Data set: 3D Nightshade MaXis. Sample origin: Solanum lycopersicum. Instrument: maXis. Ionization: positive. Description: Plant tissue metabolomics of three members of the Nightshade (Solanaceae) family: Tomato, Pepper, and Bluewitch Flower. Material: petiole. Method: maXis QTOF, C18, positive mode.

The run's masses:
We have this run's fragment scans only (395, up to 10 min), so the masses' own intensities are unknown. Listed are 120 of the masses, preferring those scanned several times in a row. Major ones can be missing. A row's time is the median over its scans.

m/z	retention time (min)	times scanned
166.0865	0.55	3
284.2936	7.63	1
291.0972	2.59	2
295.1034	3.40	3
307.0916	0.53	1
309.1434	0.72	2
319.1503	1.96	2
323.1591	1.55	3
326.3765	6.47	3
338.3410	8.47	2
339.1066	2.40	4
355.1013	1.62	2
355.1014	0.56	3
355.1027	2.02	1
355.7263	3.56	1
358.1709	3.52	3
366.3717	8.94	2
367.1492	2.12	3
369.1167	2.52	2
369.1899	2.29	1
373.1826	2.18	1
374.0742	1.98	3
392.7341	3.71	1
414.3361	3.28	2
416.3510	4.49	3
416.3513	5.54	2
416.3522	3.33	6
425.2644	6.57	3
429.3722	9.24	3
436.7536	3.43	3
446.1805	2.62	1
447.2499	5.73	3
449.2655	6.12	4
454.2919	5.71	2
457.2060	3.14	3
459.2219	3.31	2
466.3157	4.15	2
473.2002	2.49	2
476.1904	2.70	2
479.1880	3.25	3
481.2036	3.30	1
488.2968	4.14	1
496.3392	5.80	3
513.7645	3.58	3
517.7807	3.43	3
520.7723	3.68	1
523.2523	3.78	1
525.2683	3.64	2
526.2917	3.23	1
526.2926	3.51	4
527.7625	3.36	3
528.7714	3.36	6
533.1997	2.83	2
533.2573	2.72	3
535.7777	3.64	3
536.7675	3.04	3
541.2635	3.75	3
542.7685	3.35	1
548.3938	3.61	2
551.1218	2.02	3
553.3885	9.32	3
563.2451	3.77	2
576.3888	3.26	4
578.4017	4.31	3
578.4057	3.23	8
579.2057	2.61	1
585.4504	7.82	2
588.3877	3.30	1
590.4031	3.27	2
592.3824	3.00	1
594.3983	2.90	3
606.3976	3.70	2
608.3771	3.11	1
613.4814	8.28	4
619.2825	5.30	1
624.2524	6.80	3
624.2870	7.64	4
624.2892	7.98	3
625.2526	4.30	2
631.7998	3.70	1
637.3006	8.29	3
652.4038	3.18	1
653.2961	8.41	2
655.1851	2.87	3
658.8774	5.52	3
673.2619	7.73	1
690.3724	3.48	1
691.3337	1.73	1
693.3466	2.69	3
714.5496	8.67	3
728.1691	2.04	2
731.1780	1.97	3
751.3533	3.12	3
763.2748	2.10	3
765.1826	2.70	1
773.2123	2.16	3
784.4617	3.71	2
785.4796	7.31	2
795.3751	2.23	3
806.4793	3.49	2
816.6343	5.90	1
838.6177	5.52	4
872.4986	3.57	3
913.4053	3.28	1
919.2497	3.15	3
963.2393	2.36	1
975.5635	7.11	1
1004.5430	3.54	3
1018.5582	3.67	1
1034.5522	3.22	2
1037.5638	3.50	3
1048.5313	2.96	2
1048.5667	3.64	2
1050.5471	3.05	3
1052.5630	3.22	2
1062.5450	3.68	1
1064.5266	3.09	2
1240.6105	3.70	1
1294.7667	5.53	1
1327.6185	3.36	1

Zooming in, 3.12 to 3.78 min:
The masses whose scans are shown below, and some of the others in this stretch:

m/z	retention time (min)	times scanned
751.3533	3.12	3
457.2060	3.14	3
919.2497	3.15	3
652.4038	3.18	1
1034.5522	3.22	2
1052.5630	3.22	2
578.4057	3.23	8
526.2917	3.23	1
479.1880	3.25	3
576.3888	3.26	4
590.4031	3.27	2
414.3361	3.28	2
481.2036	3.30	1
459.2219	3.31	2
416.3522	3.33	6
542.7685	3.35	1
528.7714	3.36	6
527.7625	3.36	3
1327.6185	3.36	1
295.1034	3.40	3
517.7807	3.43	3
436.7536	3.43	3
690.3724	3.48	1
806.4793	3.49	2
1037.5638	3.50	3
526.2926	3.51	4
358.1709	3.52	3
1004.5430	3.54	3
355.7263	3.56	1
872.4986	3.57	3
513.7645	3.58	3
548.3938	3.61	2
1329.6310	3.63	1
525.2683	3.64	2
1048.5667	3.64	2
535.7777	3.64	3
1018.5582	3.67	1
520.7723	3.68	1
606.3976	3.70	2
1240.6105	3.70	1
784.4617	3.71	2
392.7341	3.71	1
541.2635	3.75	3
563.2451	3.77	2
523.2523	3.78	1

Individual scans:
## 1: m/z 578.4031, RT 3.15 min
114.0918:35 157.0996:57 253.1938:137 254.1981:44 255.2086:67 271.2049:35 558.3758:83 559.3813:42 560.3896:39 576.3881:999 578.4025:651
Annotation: Ion formula C33H56NO7+; adduct and structure open.

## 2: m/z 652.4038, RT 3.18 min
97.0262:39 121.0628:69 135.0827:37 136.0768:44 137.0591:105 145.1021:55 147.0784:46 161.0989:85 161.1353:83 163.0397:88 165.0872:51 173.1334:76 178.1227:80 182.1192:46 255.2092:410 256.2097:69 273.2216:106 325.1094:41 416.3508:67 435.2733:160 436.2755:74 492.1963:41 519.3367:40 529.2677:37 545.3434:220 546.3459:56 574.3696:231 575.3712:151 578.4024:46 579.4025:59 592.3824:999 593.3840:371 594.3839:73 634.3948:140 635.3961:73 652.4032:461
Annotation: Likely formula C35H57NO10 ([M+H]+, ion C35H58NO10+).
Possible structures for C35H57NO10 [M+H]+ (probability):
CC(=O)OC1CC(CO)CNC12OC1CC3C4CCC5CC(OC6OC(CO)C(O)C(O)C6O)CCC5(C)C4CCC3(C)C1C2C (in silico) 21%
not listed 79%
Peak assignments:
m/z 652.4032 C35H58NO10+ (precursor)
m/z 634.3948 C35H56NO9+ (H2O lost)
m/z 592.3824 C33H54NO8+ (C2H4O2 lost)
m/z 578.4024 C33H56NO7+ (C2H2O3 lost)
m/z 545.3434 C32H49O7+ (C3H9NO3 lost)
m/z 435.2733 C25H39O6+
m/z 416.3508 C27H46NO2+
m/z 273.2216 C19H29O+
m/z 255.2092 C19H27+
m/z 178.1227 C11H16NO+
m/z 173.1334 C13H17+
m/z 163.0397 C9H7O3+
m/z 145.1021 C11H13+
m/z 137.0591 C8H9O2+

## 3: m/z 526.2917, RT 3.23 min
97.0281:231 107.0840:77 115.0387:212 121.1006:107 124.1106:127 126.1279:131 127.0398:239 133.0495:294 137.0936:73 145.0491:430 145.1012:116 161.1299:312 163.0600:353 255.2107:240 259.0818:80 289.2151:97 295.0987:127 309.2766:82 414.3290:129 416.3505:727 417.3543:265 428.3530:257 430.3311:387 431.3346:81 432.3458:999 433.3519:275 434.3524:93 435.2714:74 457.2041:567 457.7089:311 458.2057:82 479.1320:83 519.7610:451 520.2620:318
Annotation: Fragments with one fitting formula: 145.1012 C11H13+, 126.1279 C8H16N+, 121.1006 C9H13+, 115.0387 C5H7O3+.

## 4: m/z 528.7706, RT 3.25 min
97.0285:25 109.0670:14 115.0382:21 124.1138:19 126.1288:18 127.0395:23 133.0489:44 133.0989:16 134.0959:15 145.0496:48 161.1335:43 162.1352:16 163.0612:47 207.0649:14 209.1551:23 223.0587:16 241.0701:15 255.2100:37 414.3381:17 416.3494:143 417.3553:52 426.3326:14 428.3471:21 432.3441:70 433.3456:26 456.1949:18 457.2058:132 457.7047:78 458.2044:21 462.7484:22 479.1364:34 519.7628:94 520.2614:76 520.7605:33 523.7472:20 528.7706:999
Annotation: Fragments with one fitting formula: 161.1335 C12H17+, 134.0959 C9H12N+, 127.0395 C6H7O3+, 126.1288 C8H16N+.

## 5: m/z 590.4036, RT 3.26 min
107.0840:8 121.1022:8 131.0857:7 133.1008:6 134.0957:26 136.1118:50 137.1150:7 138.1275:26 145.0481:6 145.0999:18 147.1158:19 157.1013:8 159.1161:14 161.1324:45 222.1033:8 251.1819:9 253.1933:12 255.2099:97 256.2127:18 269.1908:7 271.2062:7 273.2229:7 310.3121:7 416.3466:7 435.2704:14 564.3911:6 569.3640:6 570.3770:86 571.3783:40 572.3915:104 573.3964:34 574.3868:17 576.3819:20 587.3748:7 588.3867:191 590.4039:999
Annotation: Mass differences fit H2O to 572.3915. Fragments with one fitting formula: 161.1324 C12H17+, 138.1275 C9H16N+, 136.1118 C9H14N+.

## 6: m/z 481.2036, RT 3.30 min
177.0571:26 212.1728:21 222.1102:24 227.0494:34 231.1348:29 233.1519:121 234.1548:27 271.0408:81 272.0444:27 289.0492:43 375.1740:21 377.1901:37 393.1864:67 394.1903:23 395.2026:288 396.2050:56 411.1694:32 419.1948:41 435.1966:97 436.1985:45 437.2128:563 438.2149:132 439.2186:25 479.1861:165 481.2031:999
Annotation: Likely formula C22H34O10 ([M+Na]+, ion C22H34NaO10+).
Possible structures for C22H34O10 [M+Na]+ (probability):
CC1=CC(=O)CC(C)(C)C1CCC(C)OC1OC(COC(=O)CC(=O)O)C(O)C(O)C1O 15%
not listed 85%
Peak assignments:
m/z 481.2031 C22H34NaO10+ (precursor)
m/z 437.2128 C21H34NaO8+ (CO2 lost)
m/z 435.1966 C21H32NaO8+ (CH2O2 lost)
m/z 395.2026 C19H32NaO7+ (C3H2O3 lost)
m/z 393.1864 C19H30NaO7+ (C3H4O3 lost)
m/z 271.0408 C9H12NaO8+
m/z 231.1348 C13H20NaO2+

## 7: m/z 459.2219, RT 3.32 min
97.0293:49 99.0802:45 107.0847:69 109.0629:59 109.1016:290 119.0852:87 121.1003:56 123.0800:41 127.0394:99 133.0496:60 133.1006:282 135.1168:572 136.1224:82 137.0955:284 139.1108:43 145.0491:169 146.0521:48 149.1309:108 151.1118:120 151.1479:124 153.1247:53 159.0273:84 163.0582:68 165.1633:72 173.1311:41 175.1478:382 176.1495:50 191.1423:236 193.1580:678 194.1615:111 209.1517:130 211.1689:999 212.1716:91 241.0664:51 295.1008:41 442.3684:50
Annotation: Elutes with scan 6, and the two masses fit one molecule, C22H34O10, as [M+Na]+ there and [M+H]+ here. [M+H]+ of C22H34O10; a weak lead is CC1=CC(=O)CC(C)(C)C1CCC(C)OC1OC(COC(=O)CC(=O)O)C(O)C(O)C1O or something close to it. Class: Fatty Acyls.
Peak assignments:
m/z 295.1008 C11H19O9+ (C11H16O lost)
m/z 211.1689 C13H23O2+
m/z 193.1580 C13H21O+
m/z 191.1423 C13H19O+
m/z 175.1478 C13H19+
m/z 173.1311 C13H17+
m/z 165.1633 C12H21+
m/z 151.1479 C11H19+
m/z 151.1118 C10H15O+
m/z 145.0491 C6H9O4+
m/z 139.1108 C9H15O+
m/z 137.0955 C9H13O+
m/z 135.1168 C10H15+
m/z 133.1006 C10H13+
m/z 133.0496 C5H9O4+
m/z 127.0394 C6H7O3+
m/z 123.0800 C8H11O+
m/z 121.1003 C9H13+
m/z 119.0852 C9H11+
m/z 109.1016 C8H13+
m/z 107.0847 C8H11+
m/z 99.0802 C6H11O+
m/z 97.0293 C5H5O2+

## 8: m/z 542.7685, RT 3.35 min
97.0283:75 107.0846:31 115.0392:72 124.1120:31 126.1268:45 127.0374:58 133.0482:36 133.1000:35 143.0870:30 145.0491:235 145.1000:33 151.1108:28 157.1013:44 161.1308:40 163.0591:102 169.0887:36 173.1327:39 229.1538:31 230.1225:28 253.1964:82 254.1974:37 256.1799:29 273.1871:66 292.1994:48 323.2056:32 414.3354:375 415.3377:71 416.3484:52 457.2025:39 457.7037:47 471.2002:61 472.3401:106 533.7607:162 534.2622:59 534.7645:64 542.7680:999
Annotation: Fragments with one fitting formula: 173.1327 C13H17+, 157.1013 C12H13+, 126.1268 C8H16N+, 124.1120 C8H14N+, 115.0392 C5H7O3+.

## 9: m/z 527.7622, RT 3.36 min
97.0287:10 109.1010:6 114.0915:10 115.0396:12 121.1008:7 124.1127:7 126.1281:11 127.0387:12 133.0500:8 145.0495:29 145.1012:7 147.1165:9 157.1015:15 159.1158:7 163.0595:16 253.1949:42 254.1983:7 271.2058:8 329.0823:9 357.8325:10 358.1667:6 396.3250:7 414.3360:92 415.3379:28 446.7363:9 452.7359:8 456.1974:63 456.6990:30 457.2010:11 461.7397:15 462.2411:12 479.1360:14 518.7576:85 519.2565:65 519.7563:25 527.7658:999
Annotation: Fragments with one fitting formula: 157.1015 C12H13+, 147.1165 C11H15+, 145.1012 C11H13+, 126.1281 C8H16N+, 124.1127 C8H14N+, 121.1008 C9H13+, 115.0396 C5H7O3+, 109.1010 C8H13+.

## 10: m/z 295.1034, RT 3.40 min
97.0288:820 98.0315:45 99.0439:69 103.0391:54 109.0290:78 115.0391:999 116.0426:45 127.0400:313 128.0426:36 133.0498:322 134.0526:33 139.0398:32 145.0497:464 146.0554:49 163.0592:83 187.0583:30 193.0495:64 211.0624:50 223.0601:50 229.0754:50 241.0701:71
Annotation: Likely formula C11H18O9 ([M+H]+, ion C11H19O9+).
Possible structures for C11H20O10 [M+H-H2O]+ (probability):
Vicianose, OC1COC(OCC2OC(O)C(O)C(O)C2O)C(O)C1O 12%
not listed 88%
Peak assignments:
m/z 241.0701 C11H13O6+ (3 H2O lost)
m/z 223.0601 C11H11O5+
m/z 193.0495 C10H9O4+
m/z 163.0592 C6H11O5+ (C5H8O4 lost)
m/z 145.0497 C6H9O4+ (C5H10O5 lost)
m/z 133.0498 C5H9O4+ (C6H10O5 lost)
m/z 127.0400 C6H7O3+ (C5H12O6 lost)
m/z 115.0391 C5H7O3+ (C6H12O6 lost)
m/z 109.0290 C6H5O2+
m/z 103.0391 C4H7O3+ (C7H12O6 lost)
m/z 99.0439 C5H7O2+ (C6H12O7 lost)
m/z 97.0288 C5H5O2+ (C6H14O7 lost)

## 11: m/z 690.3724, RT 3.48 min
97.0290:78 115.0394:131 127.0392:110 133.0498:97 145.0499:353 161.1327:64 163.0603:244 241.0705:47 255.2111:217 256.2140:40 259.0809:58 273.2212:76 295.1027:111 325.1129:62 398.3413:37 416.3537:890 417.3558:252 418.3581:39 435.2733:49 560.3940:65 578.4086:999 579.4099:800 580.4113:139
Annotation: Fragments with one fitting formula: 161.1327 C12H17+, 115.0394 C5H7O3+, 97.0290 C5H5O2+.

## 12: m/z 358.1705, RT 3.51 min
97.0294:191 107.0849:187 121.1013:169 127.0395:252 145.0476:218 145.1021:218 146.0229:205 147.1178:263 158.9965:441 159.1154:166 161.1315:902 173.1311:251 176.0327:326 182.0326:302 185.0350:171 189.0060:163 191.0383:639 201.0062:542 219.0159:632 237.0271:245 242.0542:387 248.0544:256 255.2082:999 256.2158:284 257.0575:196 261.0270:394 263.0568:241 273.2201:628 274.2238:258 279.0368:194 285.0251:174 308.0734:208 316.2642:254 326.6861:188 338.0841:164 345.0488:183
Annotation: Fragments with one fitting formula: 147.1178 C11H15+, 145.1021 C11H13+, 127.0395 C6H7O3+, 121.1013 C9H13+, 97.0294 C5H5O2+.

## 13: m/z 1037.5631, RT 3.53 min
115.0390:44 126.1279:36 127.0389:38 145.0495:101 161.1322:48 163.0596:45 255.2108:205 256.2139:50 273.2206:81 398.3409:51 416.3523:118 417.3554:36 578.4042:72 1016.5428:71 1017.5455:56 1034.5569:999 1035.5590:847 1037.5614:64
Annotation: Likely formula C49H81NO21 ([M+NH4]+, ion C49H85N2O21+). Much of the strong signal is not assigned to this ion.

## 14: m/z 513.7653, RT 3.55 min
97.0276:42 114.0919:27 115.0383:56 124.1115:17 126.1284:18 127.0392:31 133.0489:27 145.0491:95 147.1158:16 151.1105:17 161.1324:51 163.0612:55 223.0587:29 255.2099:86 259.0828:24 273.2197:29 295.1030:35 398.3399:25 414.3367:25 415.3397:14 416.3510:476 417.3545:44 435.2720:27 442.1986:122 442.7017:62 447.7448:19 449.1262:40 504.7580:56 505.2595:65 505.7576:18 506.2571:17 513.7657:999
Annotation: Fragments with one fitting formula: 161.1324 C12H17+, 114.0919 C6H12NO+.

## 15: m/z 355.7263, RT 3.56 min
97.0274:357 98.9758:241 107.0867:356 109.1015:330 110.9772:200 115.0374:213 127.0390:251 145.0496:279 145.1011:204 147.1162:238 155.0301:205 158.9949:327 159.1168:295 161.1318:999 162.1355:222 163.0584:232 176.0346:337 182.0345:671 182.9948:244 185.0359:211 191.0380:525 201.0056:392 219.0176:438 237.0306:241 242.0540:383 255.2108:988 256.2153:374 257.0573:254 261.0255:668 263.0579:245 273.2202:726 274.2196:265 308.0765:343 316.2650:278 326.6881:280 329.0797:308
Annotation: Fragments with one fitting formula: 147.1162 C11H15+, 145.1011 C11H13+, 109.1015 C8H13+.

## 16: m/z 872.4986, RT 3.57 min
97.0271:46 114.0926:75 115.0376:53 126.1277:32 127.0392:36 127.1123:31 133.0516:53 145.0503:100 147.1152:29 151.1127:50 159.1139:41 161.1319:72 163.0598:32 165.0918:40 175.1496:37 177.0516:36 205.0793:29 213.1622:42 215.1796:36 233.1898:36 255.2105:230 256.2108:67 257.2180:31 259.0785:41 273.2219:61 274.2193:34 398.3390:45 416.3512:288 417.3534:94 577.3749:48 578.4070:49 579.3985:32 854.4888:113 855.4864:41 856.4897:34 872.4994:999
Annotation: Likely formula C44H73NO16 ([M+H]+, ion C44H74NO16+). Class: Steroids and steroid derivatives.
Possible structures for C44H73NO16 [M+H]+ (probability):
CC1CCC2(NC1)OC1CC3C4CCC5CC(OC6OC(CO)C(OC7OC(CO)C(O)C(O)C7OC7OCC(O)C(O)C7O)C(O)C6O)CCC5(C)C4CCC3(C)C1C2C 7%
CC1CCC2(NC1)OC1CC3C4CCC5CC(OC6OC(CO)C(O)C(OC7OCC(O)C(O)C7O)C6OC6OC(CO)C(O)C(O)C6O)CCC5(C)C4CCC3(C)C1C2C (in silico) 3%
not listed 90%
Peak assignments:
m/z 872.4994 C44H74NO16+ (precursor)
m/z 854.4888 C44H72NO15+ (H2O lost)
m/z 578.4070 C33H56NO7+
m/z 577.3749 C33H53O8+
m/z 416.3512 C27H46NO2+
m/z 273.2219 C19H29O+
m/z 255.2105 C19H27+
m/z 233.1898 C16H25O+
m/z 215.1796 C16H23+
m/z 213.1622 C16H21+
m/z 165.0918 C10H13O2+
m/z 163.0598 C6H11O5+
m/z 161.1319 C12H17+
m/z 151.1127 C10H15O+
m/z 145.0503 C6H9O4+
m/z 133.0516 C8H7NO+•
m/z 127.1123 C8H15O+
m/z 127.0392 C6H7O3+
m/z 126.1277 C8H16N+
m/z 97.0271 C5H5O2+

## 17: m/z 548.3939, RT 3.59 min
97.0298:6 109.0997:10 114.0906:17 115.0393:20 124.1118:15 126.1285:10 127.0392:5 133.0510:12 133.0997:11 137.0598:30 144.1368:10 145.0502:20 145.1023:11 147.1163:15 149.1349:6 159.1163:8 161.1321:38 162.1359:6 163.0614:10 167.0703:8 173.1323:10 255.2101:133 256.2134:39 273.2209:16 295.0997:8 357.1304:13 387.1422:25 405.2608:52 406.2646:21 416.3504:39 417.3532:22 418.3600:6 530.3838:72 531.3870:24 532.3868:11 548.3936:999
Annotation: Likely formula C32H53NO6 ([M+H]+, ion C32H54NO6+). Class: Steroids and steroid derivatives.
Possible structures for C32H53NO6 [M+H]+ (probability):
CC1CCC2(NC1)OC1CC3C4CCC5CC(OC6OCC(O)C(O)C6O)CCC5(C)C4CCC3(C)C1C2C (in silico) 17%
not listed 83%
Peak assignments:
m/z 548.3936 C32H54NO6+ (precursor)
m/z 530.3838 C32H52NO5+ (H2O lost)
m/z 417.3532 C31H45+
m/z 416.3504 C27H46NO2+ (C5H8O4 lost)
m/z 405.2608 C24H37O5+ (C8H17NO lost)
m/z 273.2209 C19H29O+
m/z 255.2101 C19H27+
m/z 173.1323 C13H17+
m/z 167.0703 C9H11O3+
m/z 161.1321 C12H17+
m/z 159.1163 C12H15+
m/z 147.1163 C11H15+
m/z 145.1023 C11H13+
m/z 145.0502 C6H9O4+
m/z 137.0598 C8H9O2+
m/z 126.1285 C8H16N+
m/z 124.1118 C8H14N+
m/z 115.0393 C5H7O3+
m/z 114.0906 C6H12NO+

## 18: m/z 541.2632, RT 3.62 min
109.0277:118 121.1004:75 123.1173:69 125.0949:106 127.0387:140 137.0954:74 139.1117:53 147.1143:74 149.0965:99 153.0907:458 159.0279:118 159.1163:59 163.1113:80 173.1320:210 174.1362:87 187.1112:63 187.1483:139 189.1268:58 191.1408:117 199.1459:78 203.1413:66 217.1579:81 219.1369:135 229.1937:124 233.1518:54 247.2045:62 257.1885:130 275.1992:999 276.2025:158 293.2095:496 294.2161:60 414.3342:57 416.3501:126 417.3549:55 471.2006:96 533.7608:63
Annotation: Likely formula C27H40O11 ([M+H]+, ion C27H41O11+).
Peak assignments:
m/z 471.2006 C26H31O8+
m/z 293.2095 C18H29O3+
m/z 275.1992 C18H27O2+
m/z 257.1885 C18H25O+
m/z 247.2045 C17H27O+
m/z 233.1518 C15H21O2+
m/z 229.1937 C17H25+
m/z 219.1369 C14H19O2+
m/z 217.1579 C15H21O+
m/z 203.1413 C14H19O+
m/z 189.1268 C13H17O+
m/z 187.1483 C14H19+
m/z 187.1112 C13H15O+
m/z 173.1320 C13H17+
m/z 163.1113 C11H15O+
m/z 159.1163 C12H15+
m/z 159.0279 C6H7O5+
m/z 153.0907 C9H13O2+
m/z 149.0965 C10H13O+
m/z 139.1117 C9H15O+
m/z 137.0954 C9H13O+
m/z 127.0387 C6H7O3+
m/z 125.0949 C8H13O+
m/z 123.1173 C9H15+
m/z 121.1004 C9H13+
m/z 109.0277 C6H5O2+

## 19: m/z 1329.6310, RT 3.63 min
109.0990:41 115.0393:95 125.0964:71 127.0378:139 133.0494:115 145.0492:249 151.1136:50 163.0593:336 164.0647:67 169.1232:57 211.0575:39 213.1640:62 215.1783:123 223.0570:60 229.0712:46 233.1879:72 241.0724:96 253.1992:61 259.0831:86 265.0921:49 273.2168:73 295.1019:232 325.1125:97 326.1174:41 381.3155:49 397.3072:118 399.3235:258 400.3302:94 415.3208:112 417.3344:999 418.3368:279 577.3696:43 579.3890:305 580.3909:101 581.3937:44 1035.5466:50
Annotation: Ion formula probably C61H101O31+.
Peak assignments:
m/z 1035.5466 C43H87O27+
m/z 417.3344 C27H45O3+
m/z 415.3208 C27H43O3+
m/z 399.3235 C27H43O2+
m/z 397.3072 C27H41O2+
m/z 381.3155 C27H41O+
m/z 325.1125 C12H21O10+
m/z 295.1019 C11H19O9+
m/z 265.0921 C10H17O8+
m/z 229.0712 C10H13O6+
m/z 215.1783 C16H23+
m/z 213.1640 C16H21+
m/z 169.1232 C10H17O2+
m/z 163.0593 C6H11O5+
m/z 145.0492 C6H9O4+
m/z 133.0494 C5H9O4+
m/z 127.0378 C6H7O3+
m/z 125.0964 C8H13O+
m/z 115.0393 C5H7O3+

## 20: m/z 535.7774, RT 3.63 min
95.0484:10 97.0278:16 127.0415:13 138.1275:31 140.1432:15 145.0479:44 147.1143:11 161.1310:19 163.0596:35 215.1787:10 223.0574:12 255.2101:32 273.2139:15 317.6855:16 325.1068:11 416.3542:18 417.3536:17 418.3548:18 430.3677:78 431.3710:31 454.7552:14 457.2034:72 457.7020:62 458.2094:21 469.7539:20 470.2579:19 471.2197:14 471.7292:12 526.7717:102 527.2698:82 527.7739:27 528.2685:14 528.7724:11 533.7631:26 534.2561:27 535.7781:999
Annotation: Fragments with one fitting formula: 140.1432 C9H18N+, 138.1275 C9H16N+.

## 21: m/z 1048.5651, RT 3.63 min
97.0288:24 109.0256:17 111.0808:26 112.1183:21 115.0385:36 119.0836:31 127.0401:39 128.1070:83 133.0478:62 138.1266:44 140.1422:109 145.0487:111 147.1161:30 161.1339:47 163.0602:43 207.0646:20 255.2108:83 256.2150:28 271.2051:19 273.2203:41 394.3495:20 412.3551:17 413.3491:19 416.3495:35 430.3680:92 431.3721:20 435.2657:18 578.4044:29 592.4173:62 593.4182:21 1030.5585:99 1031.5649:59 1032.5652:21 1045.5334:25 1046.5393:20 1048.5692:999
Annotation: Likely formula C51H85NO21 ([M+H]+, ion C51H86NO21+). Class: Steroids and steroid derivatives.
Possible structures for C51H85NO21 [M+H]+ (probability):
CC1CCC2(OC3CC4C5CCC6CC(OC7OC(CO)C(OC8OC(CO)C(O)C(OC9OCC(O)C(O)C9O)C8OC8OC(CO)C(O)C(O)C8O)C(O)C7O)CCC6(C)C5CCC4(C)C3C2C)N(C)C1 (in silico) 14%
CC1CCC2(OC3CC4C5CCC6CC(OC7OC(CO)C(OC8OC(CO)C(O)C(O)C8OC8OCC(O)C(O)C8OC8OC(CO)C(O)C(O)C8O)C(O)C7O)CCC6(C)C5CCC4(C)C3C2C)N(C)C1 (in silico) 3%
not listed 83%
Peak assignments:
m/z 1048.5692 C51H86NO21+ (precursor)
m/z 1031.5649 C51H85NO20+•
m/z 1030.5585 C51H84NO20+ (H2O lost)
m/z 578.4044 C33H56NO7+
m/z 435.2657 C32H35O+
m/z 430.3680 C28H48NO2+
m/z 412.3551 C28H46NO+
m/z 273.2203 C19H29O+
m/z 271.2051 C19H27O+
m/z 255.2108 C19H27+
m/z 207.0646 C11H11O4+
m/z 163.0602 C6H11O5+
m/z 147.1161 C11H15+
m/z 145.0487 C6H9O4+
m/z 140.1422 C9H18N+
m/z 138.1266 C9H16N+
m/z 128.1070 C7H14NO+
m/z 115.0385 C5H7O3+
m/z 111.0808 C7H11O+
m/z 97.0288 C5H5O2+

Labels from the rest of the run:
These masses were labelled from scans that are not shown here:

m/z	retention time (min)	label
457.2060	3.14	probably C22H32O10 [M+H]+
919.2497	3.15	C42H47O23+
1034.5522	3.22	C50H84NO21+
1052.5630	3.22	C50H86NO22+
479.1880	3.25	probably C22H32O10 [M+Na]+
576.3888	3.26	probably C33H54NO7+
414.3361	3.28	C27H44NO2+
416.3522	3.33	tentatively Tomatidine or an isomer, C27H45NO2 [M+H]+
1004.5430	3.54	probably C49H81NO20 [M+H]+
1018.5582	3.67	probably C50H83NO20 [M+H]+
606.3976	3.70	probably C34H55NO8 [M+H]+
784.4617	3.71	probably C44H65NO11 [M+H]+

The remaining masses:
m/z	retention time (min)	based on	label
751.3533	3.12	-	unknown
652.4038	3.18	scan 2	probably C35H57NO10 [M+H]+
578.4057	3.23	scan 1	probably C33H56NO7+
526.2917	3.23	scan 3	unknown
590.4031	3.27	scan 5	unknown
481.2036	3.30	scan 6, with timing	probably [M+Na]+ of the molecule that gives 459.2219 (C22H34O10)
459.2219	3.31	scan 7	tentatively CC1=CC(=O)CC(C)(C)C1CCC(C)OC1OC(COC(=O)CC(=O)O)C(O)C(O)C1O or an isomer, C22H34O10 [M+H]+
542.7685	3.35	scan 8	unknown
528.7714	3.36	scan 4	unknown
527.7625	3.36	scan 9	unknown
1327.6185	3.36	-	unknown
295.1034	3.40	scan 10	probably C11H18O9 [M+H]+
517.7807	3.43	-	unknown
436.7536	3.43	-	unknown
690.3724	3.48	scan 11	unknown
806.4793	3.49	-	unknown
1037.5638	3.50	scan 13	probably C49H81NO21 [M+NH4]+ (the spectrum may be mixed)
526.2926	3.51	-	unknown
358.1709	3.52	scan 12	unknown
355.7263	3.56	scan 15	unknown
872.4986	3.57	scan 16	probably C44H73NO16 [M+H]+
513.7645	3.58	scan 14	unknown
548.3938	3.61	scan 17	probably C32H53NO6 [M+H]+
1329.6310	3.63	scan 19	tentatively C61H101O31+
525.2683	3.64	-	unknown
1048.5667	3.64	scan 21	probably C51H85NO21 [M+H]+
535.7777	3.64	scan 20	unknown
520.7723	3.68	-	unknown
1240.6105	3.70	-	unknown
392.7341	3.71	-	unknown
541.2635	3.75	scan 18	probably C27H40O11 [M+H]+
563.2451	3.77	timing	probably [M+Na]+ of the molecule that gives 541.2635 (C27H40O11)
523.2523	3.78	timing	probably [M+H-H2O]+ of the molecule that gives 541.2635 (C27H40O11)

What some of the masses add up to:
- At 3.31 min, 2 masses probably come from one molecule, tentatively CC1=CC(=O)CC(C)(C)C1CCC(C)OC1OC(COC(=O)CC(=O)O)C(O)C(O)C1O or an isomer (C22H34O10): 459.2219 [M+H]+ and 481.2036 [M+Na]+.
- At 3.75 min, 3 masses probably come from one molecule, C27H40O11: 541.2635 [M+H]+, 563.2451 [M+Na]+ and 523.2523 [M+H-H2O]+.